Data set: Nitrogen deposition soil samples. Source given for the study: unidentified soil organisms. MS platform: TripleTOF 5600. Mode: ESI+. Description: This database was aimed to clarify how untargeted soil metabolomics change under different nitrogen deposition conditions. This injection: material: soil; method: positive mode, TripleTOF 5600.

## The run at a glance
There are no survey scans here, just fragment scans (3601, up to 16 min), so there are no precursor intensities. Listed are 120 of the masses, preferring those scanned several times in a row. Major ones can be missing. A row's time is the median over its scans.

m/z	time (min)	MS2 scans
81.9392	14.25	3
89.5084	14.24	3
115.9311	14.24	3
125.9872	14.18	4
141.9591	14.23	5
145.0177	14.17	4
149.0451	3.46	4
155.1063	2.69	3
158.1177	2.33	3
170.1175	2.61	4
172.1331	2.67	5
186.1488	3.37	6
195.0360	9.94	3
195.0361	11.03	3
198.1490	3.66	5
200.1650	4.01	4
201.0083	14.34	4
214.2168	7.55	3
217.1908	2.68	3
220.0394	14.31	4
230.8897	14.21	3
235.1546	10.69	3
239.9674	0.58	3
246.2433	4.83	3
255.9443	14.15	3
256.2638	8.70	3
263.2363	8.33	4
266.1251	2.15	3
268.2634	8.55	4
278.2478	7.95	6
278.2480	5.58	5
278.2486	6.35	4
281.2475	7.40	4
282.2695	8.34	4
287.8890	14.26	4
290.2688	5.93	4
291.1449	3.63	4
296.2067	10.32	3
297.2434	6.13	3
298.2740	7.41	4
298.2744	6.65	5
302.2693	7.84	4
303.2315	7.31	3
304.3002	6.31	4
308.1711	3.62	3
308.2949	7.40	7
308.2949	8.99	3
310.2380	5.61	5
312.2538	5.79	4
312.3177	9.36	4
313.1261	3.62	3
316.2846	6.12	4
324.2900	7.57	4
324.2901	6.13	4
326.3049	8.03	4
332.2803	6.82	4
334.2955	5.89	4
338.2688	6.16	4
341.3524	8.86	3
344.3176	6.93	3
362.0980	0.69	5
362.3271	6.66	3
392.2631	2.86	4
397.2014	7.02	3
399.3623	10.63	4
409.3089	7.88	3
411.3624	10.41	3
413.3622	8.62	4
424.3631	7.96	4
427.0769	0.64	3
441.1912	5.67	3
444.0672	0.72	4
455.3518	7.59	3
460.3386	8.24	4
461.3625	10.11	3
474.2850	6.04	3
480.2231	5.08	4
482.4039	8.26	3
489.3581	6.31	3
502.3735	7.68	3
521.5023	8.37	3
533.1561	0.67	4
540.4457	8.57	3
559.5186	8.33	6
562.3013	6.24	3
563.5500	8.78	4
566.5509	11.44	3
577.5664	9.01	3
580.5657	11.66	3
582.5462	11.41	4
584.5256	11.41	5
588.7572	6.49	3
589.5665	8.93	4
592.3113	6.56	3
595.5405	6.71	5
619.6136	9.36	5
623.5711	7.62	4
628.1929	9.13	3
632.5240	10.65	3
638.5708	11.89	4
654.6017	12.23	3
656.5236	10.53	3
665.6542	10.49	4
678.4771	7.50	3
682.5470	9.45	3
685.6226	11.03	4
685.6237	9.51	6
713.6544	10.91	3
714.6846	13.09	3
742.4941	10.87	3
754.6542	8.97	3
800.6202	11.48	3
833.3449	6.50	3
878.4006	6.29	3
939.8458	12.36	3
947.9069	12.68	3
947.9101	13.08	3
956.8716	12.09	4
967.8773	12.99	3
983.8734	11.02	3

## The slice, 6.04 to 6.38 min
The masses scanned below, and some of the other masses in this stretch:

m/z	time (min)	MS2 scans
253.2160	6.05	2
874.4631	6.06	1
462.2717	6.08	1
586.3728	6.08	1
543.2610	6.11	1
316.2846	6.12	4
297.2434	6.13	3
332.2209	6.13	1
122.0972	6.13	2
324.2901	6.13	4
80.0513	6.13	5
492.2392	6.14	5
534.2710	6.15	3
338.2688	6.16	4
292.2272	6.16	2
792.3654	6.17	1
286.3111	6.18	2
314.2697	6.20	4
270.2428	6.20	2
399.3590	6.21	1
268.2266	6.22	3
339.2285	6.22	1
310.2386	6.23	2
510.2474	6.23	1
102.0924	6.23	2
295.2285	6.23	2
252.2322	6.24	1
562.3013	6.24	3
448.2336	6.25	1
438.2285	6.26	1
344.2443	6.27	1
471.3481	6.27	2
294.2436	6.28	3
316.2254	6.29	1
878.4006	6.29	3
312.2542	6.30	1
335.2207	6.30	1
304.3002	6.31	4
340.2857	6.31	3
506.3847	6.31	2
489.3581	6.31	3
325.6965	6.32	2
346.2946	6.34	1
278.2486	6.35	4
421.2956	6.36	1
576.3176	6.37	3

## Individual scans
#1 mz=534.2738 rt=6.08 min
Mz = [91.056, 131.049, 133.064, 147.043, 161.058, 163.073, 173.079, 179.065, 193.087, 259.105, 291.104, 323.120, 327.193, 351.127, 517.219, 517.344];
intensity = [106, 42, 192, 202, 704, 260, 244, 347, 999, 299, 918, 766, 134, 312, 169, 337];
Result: The ion is C28H40NO9+. Estimated probability 0.94.
Annotated peaks: 91.056 C7H7+ | 131.049 C9H7O+ | 133.064 C9H9O+ | 147.043 C9H7O2+ | 193.087 C11H13O3+ | 259.105 C8H19O9+ | 291.104 C19H15O3+

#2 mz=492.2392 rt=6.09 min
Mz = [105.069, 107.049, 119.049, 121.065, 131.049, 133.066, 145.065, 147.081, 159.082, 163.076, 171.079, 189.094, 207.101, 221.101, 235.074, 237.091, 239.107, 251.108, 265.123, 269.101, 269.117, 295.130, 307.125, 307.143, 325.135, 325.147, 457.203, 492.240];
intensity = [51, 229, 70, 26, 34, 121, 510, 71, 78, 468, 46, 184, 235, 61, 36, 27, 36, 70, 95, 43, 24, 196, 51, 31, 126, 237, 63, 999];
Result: The ion is C29H34NO6+. Estimated probability 0.99.
Annotated peaks: 105.069 C8H9+ | 107.049 C7H7O+ | 119.049 C8H7O+ | 121.065 C8H9O+ | 131.049 C9H7O+ | 133.066 C9H9O+ | 145.065 C10H9O+ | 147.081 C10H11O+ | 159.082 C11H11O+ | 163.076 C10H11O2+ | 207.101 C12H15O3+ | 221.101 C9H17O6+ | 237.091 C16H13O2+ | 239.107 C16H15O2+ | 251.108 C17H15O2+ | 265.123 C18H17O2+ | 269.101 C13H17O6+ | 269.117 C17H17O3+ | 457.203 C29H29O5+ loss of H2O + NH3 | 492.240 C29H34NO6+ (precursor)

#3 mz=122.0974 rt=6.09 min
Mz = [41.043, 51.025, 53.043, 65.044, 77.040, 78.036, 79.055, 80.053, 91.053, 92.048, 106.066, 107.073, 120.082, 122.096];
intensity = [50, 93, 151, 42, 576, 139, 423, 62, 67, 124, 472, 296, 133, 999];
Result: Ion C8H12N+, likely [M+H]+ of C8H11N; structure open. Estimated probability 0.98. Class: Pyridines and derivatives.
Chance of each structure for C8H11N [M+H]+: 0.28 2,4,6-Trimethylpyridine, Cc1cc(C)nc(C)c1 | 0.06 2,3,6-trimethylpyridine, Cc1ccc(C)c(C)n1 | 0.04 2,3,5-Trimethylpyridine, Cc1cnc(C)c(C)c1 | 0.62 not listed
Annotated peaks: 77.040 C6H5+ loss of C2H7N | 79.055 C6H7+ loss of C2H5N | 106.066 C7H8N+ loss of CH4 | 122.096 C8H12N+ (precursor)

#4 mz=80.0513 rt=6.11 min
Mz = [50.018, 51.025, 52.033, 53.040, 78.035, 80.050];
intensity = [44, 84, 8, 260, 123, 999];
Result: The ion is C5H6N+. Estimated probability 0.91. Class: Pyridines and derivatives.
Annotated peaks: 51.025 C4H3+ loss of CH3N | 53.040 C4H5+ loss of HCN | 80.050 C5H6N+ (precursor)

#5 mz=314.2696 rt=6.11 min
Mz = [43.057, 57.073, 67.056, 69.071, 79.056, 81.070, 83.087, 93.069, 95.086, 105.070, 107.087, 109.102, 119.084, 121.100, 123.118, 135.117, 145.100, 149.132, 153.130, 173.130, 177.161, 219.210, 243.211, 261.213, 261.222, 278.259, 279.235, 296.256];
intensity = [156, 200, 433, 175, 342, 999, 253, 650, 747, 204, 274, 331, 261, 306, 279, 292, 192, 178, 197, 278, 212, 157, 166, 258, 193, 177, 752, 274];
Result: The ion is C18H36NO3+. Estimated probability 1.00.
Annotated peaks: 67.056 C5H7+ | 69.071 C5H9+ | 81.070 C6H9+ | 83.087 C6H11+ | 93.069 C7H9+ | 95.086 C7H11+ | 105.070 C8H9+ | 107.087 C8H11+ | 109.102 C8H13+ | 121.100 C9H13+ | 123.118 C9H15+ | 135.117 C10H15+ | 149.132 C11H17+ | 219.210 C16H27+ | 243.211 C18H27+ | 261.222 C18H29O+ loss of 2 H2O + NH3 | 279.235 C18H31O2+ loss of H2O + NH3

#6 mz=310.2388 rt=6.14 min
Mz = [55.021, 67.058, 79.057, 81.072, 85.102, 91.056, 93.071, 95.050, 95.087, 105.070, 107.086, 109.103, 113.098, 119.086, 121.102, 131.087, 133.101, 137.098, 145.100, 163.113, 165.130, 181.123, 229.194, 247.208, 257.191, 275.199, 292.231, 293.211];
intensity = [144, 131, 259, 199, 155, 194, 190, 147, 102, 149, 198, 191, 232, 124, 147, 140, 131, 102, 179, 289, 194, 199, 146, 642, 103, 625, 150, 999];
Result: The ion is C18H32NO3+. Estimated probability 0.99.
Annotated peaks: 85.102 C6H13+ | 91.056 C7H7+ | 93.071 C7H9+ | 95.050 C6H7O+ | 95.087 C7H11+ | 105.070 C8H9+ | 107.086 C8H11+ | 109.103 C8H13+ | 113.098 C7H13O+ | 119.086 C9H11+ | 121.102 C9H13+ | 131.087 C10H11+ | 133.101 C10H13+ | 137.098 C9H13O+ | 163.113 C11H15O+ | 181.123 C11H17O2+ | 229.194 C17H25+ | 247.208 C17H27O+ loss of CH5NO2 | 257.191 C18H25O+ loss of 2 H2O + NH3 | 275.199 C18H27O2+ loss of H2O + NH3 | 293.211 C18H29O3+ loss of NH3

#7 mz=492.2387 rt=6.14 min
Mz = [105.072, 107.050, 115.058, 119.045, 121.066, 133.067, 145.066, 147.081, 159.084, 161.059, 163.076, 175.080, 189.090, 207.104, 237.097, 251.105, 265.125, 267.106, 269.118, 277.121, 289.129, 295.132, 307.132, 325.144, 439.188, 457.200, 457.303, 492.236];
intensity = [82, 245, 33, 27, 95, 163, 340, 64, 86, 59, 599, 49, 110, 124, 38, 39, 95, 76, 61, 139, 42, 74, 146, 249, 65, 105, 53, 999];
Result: Ion C29H34NO6+, likely [M+NH4]+ of C29H30O6; structure open. Estimated probability 0.97.
Chance of each structure for C29H30O6 [M+NH4]+: 0.12 CC(c1ccc(OCC2CO2)cc1)(c1ccc(OCC2CO2)cc1)c1ccc(OCC2CO2)cc1 | 0.05 c1cc(OCC2CO2)ccc1Cc1ccc(OCC2CO2)c(Cc2ccc(OCC3CO3)cc2)c1 | 0.83 not listed
Annotated peaks: 107.050 C7H7O+ | 121.066 C8H9O+ | 145.066 C10H9O+ | 147.081 C10H11O+ | 161.059 C10H9O2+ | 163.076 C10H11O2+ | 207.104 C12H15O3+ | 265.125 C18H17O2+ | 269.118 C17H17O3+ | 277.121 C19H17O2+ | 295.132 C19H19O3+ | 307.132 C20H19O3+ | 325.144 C20H21O4+ | 439.188 C29H27O4+ loss of 2 H2O + NH3 | 457.200 C29H29O5+ loss of H2O + NH3 | 492.236 C29H34NO6+ (precursor)

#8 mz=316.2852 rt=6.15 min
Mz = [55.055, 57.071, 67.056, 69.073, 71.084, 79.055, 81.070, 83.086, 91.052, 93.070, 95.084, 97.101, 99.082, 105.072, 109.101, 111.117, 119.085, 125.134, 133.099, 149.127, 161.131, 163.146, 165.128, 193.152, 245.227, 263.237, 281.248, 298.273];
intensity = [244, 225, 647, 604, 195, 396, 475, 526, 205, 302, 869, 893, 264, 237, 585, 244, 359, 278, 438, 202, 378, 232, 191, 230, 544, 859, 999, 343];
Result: The ion is C18H38NO3+. Estimated probability 1.00. Class: Fatty Acyls.
Annotated peaks: 55.055 C4H7+ | 57.071 C4H9+ | 67.056 C5H7+ | 71.084 C5H11+ | 79.055 C6H7+ | 81.070 C6H9+ | 83.086 C6H11+ | 93.070 C7H9+ | 95.084 C7H11+ | 97.101 C7H13+ | 99.082 C6H11O+ | 109.101 C8H13+ | 111.117 C8H15+ | 119.085 C9H11+ | 125.134 C9H17+ | 165.128 C11H17O+ | 245.227 C18H29+ | 263.237 C18H31O+ loss of 2 H2O + NH3 | 281.248 C18H33O2+ loss of H2O + NH3 | 298.273 C18H36NO2+ loss of H2O

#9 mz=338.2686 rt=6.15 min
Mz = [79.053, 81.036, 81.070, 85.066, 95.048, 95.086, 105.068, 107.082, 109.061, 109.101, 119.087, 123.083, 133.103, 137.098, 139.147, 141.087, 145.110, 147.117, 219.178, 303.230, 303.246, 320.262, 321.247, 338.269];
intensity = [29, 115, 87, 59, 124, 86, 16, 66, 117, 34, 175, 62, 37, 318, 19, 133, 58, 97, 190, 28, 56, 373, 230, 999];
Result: The ion is C20H36NO3+. Estimated probability 1.00.
Annotated peaks: 79.053 C6H7+ | 81.070 C6H9+ | 85.066 C5H9O+ | 95.048 C6H7O+ | 95.086 C7H11+ | 109.101 C8H13+ | 119.087 C9H11+ | 137.098 C9H13O+ | 147.117 C11H15+ | 320.262 C20H34NO2+ loss of H2O | 338.269 C20H36NO3+ (precursor)

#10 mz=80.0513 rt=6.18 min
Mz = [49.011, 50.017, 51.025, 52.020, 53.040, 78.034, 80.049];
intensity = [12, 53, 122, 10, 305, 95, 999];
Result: The ion is C5H6N+. Estimated probability 0.91. Class: Pyridines and derivatives.
Annotated peaks: 51.025 C4H3+ loss of CH3N | 53.040 C4H5+ loss of HCN | 80.049 C5H6N+ (precursor)

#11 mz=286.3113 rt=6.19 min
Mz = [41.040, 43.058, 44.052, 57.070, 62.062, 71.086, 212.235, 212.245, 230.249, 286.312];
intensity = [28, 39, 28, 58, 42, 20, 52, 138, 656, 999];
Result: Ion C18H40NO+, likely [M+H]+ of C18H39NO; structure open. Estimated probability 0.91.
Annotated peaks: 57.070 C4H9+ | 230.249 C14H32NO+ loss of C4H8 | 286.312 C18H40NO+ (precursor)

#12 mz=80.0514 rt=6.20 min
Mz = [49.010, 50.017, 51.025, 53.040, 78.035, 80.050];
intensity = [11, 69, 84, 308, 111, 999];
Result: The ion is C5H6N+. Estimated probability 0.91. Class: Pyridines and derivatives.
Annotated peaks: 51.025 C4H3+ loss of CH3N | 53.040 C4H5+ loss of HCN | 80.050 C5H6N+ (precursor)

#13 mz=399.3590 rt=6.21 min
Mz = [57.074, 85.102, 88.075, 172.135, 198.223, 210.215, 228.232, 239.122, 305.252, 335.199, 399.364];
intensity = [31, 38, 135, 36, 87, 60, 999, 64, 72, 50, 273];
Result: Ion C23H47N2O3+, likely [M+H]+ of C23H46N2O3; structure open. Estimated probability 0.93.
Annotated peaks: 88.075 C4H10NO+ | 198.223 C13H28N+ | 228.232 C14H30NO+ | 399.364 C23H47N2O3+ (precursor)

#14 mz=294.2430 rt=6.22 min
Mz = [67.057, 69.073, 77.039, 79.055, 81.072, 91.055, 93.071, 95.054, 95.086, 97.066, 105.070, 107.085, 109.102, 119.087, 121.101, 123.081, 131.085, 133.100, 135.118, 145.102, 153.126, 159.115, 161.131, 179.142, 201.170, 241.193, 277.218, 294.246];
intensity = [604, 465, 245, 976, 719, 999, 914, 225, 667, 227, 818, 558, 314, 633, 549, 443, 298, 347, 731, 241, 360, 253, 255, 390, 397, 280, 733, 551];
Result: The ion is C18H32NO2+. Estimated probability 0.97.
Annotated peaks: 77.039 C6H5+ | 79.055 C6H7+ | 91.055 C7H7+ | 93.071 C7H9+ | 95.086 C7H11+ | 97.066 C6H9O+ | 105.070 C8H9+ | 107.085 C8H11+ | 109.102 C8H13+ | 119.087 C9H11+ | 121.101 C9H13+ | 123.081 C8H11O+ | 131.085 C10H11+ | 133.100 C10H13+ | 135.118 C10H15+ | 145.102 C11H13+ | 179.142 C12H19O+ | 277.218 C18H29O2+ loss of NH3 | 294.246 C18H32NO2+ (precursor)

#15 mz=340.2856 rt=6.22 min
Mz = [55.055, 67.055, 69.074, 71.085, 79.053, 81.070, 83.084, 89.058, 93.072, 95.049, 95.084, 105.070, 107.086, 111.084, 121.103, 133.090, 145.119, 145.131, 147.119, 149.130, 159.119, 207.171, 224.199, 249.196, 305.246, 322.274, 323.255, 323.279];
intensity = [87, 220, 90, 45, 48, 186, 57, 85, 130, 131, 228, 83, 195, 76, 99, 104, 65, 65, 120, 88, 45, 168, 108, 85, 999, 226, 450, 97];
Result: The ion is C20H38NO3+. Estimated probability 1.00.
Annotated peaks: 55.055 C4H7+ | 67.055 C5H7+ | 71.085 C5H11+ | 79.053 C6H7+ | 81.070 C6H9+ | 83.084 C6H11+ | 95.049 C6H7O+ | 95.084 C7H11+ | 105.070 C8H9+ | 107.086 C8H11+ | 147.119 C11H15+ | 159.119 C12H15+ | 305.246 C20H33O2+ loss of H2O + NH3 | 322.274 C20H36NO2+ loss of H2O

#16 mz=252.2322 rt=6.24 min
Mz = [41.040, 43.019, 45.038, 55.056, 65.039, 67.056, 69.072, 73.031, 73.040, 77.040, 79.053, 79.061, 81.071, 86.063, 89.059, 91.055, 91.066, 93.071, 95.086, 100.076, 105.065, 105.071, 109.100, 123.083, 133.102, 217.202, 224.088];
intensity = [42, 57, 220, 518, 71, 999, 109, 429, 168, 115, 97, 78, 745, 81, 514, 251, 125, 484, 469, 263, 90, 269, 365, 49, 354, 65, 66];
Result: The ion is C16H30NO+. Estimated probability 0.95.
Annotated peaks: 41.040 C3H5+ | 43.019 C2H3O+ | 55.056 C4H7+ | 65.039 C5H5+ | 67.056 C5H7+ | 69.072 C5H9+ | 77.040 C6H5+ | 81.071 C6H9+ | 91.055 C7H7+ | 93.071 C7H9+ | 95.086 C7H11+ | 100.076 C5H10NO+ | 105.071 C8H9+ | 133.102 C10H13+

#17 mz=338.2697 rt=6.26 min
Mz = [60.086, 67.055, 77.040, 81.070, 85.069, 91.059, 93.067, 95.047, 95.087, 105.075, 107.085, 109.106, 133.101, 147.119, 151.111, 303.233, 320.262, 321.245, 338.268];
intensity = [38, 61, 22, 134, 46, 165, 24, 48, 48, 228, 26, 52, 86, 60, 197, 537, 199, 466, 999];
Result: The ion is C20H36NO3+. Estimated probability 1.00.
Annotated peaks: 67.055 C5H7+ | 77.040 C6H5+ | 81.070 C6H9+ | 95.087 C7H11+ | 107.085 C8H11+ | 133.101 C10H13+ | 303.233 C20H31O2+ loss of H2O + NH3 | 320.262 C20H34NO2+ loss of H2O | 321.245 C20H33O3+ loss of NH3 | 338.268 C20H36NO3+ (precursor)

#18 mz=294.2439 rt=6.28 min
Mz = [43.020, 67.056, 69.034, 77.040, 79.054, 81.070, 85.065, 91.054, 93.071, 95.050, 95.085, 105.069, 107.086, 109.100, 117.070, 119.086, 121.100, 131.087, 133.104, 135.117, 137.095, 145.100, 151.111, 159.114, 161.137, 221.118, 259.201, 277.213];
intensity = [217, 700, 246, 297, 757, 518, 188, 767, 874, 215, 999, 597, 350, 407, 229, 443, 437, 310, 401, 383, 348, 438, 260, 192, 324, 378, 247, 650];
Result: The ion is C18H32NO2+. Estimated probability 0.97.
Annotated peaks: 69.034 C4H5O+ | 77.040 C6H5+ | 79.054 C6H7+ | 81.070 C6H9+ | 85.065 C5H9O+ | 91.054 C7H7+ | 93.071 C7H9+ | 95.050 C6H7O+ | 95.085 C7H11+ | 105.069 C8H9+ | 107.086 C8H11+ | 109.100 C8H13+ | 117.070 C9H9+ | 119.086 C9H11+ | 121.100 C9H13+ | 131.087 C10H11+ | 135.117 C10H15+ | 137.095 C9H13O+ | 151.111 C10H15O+

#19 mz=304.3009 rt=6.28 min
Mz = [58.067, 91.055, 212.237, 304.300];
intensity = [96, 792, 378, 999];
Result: [M]+ of C21H38N: Benzododecinium, CCCCCCCCCCCC[N+](C)(C)Cc1ccccc1, or an isomer much like it. Estimated probability 0.96. Class: Benzene and substituted derivatives.
Chance of each structure for C21H38N [M]+: 0.48 Benzododecinium, CCCCCCCCCCCC[N+](C)(C)Cc1ccccc1 | 0.52 not listed
Annotated peaks: 91.055 C7H7+ | 212.237 C14H30N+ loss of C7H8 | 304.300 C21H38N+ (precursor)

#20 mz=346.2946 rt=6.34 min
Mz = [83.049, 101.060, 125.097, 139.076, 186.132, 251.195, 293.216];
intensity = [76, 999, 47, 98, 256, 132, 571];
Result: Tentative composition C19H40NO4+. Another ion of the same compound would help confirm this. Estimated probability 0.61.
Annotated peaks: 83.049 C5H7O+ | 101.060 C5H9O2+ | 125.097 C8H13O+ | 139.076 C8H11O2+

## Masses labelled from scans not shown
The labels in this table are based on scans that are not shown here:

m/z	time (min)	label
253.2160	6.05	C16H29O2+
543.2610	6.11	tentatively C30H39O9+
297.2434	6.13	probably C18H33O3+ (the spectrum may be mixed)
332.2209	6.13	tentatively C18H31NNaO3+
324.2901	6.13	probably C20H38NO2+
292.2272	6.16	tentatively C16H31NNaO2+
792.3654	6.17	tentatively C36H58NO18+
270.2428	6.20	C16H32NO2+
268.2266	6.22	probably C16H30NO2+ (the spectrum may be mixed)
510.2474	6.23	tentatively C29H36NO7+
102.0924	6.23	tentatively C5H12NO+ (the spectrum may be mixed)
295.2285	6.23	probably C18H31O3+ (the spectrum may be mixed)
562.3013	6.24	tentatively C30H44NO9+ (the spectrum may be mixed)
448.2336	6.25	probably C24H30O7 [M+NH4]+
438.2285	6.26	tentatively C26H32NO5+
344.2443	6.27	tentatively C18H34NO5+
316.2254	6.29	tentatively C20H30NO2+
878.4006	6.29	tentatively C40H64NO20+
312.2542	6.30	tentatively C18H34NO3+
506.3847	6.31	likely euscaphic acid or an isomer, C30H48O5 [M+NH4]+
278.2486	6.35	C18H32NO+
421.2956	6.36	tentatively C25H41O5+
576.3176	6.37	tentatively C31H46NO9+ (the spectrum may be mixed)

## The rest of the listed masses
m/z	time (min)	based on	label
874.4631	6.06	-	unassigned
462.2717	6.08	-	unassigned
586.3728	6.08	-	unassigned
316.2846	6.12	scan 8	C18H38NO3+
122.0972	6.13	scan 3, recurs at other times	probably C8H11N [M+H]+ (perhaps background, or a peak's tail)
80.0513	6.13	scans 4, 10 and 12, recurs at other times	C5H6N+ (perhaps background, or a peak's tail)
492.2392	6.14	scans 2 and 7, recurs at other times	probably C29H30O6 [M+NH4]+ (perhaps background, or a peak's tail)
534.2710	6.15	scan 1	C28H40NO9+
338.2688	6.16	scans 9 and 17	C20H36NO3+
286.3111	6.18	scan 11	probably C18H39NO [M+H]+
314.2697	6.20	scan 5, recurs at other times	C18H36NO3+ (perhaps background, or a peak's tail)
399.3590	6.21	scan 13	probably C23H46N2O3 [M+H]+
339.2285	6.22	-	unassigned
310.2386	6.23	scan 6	C18H32NO3+
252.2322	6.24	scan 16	C16H30NO+
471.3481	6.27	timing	probably [M+H-H2O]+ of the molecule that gives 506.3847 (likely euscaphic acid or an isomer)
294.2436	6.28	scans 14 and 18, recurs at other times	C18H32NO2+ (perhaps background, or a peak's tail)
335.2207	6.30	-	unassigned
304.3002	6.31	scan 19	Benzododecinium or an isomer, C21H38N [M]+, usually a lab contaminant
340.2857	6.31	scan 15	C20H38NO3+
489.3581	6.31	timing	probably [M+H]+ of the molecule that gives 506.3847 (likely euscaphic acid or an isomer)
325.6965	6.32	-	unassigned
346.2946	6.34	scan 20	tentatively C19H40NO4+

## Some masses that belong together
- At 6.31 min, 3 masses probably come from one molecule, likely euscaphic acid or an isomer (C30H48O5): 506.3847 [M+NH4]+, 489.3581 [M+H]+ and 471.3481 [M+H-H2O]+.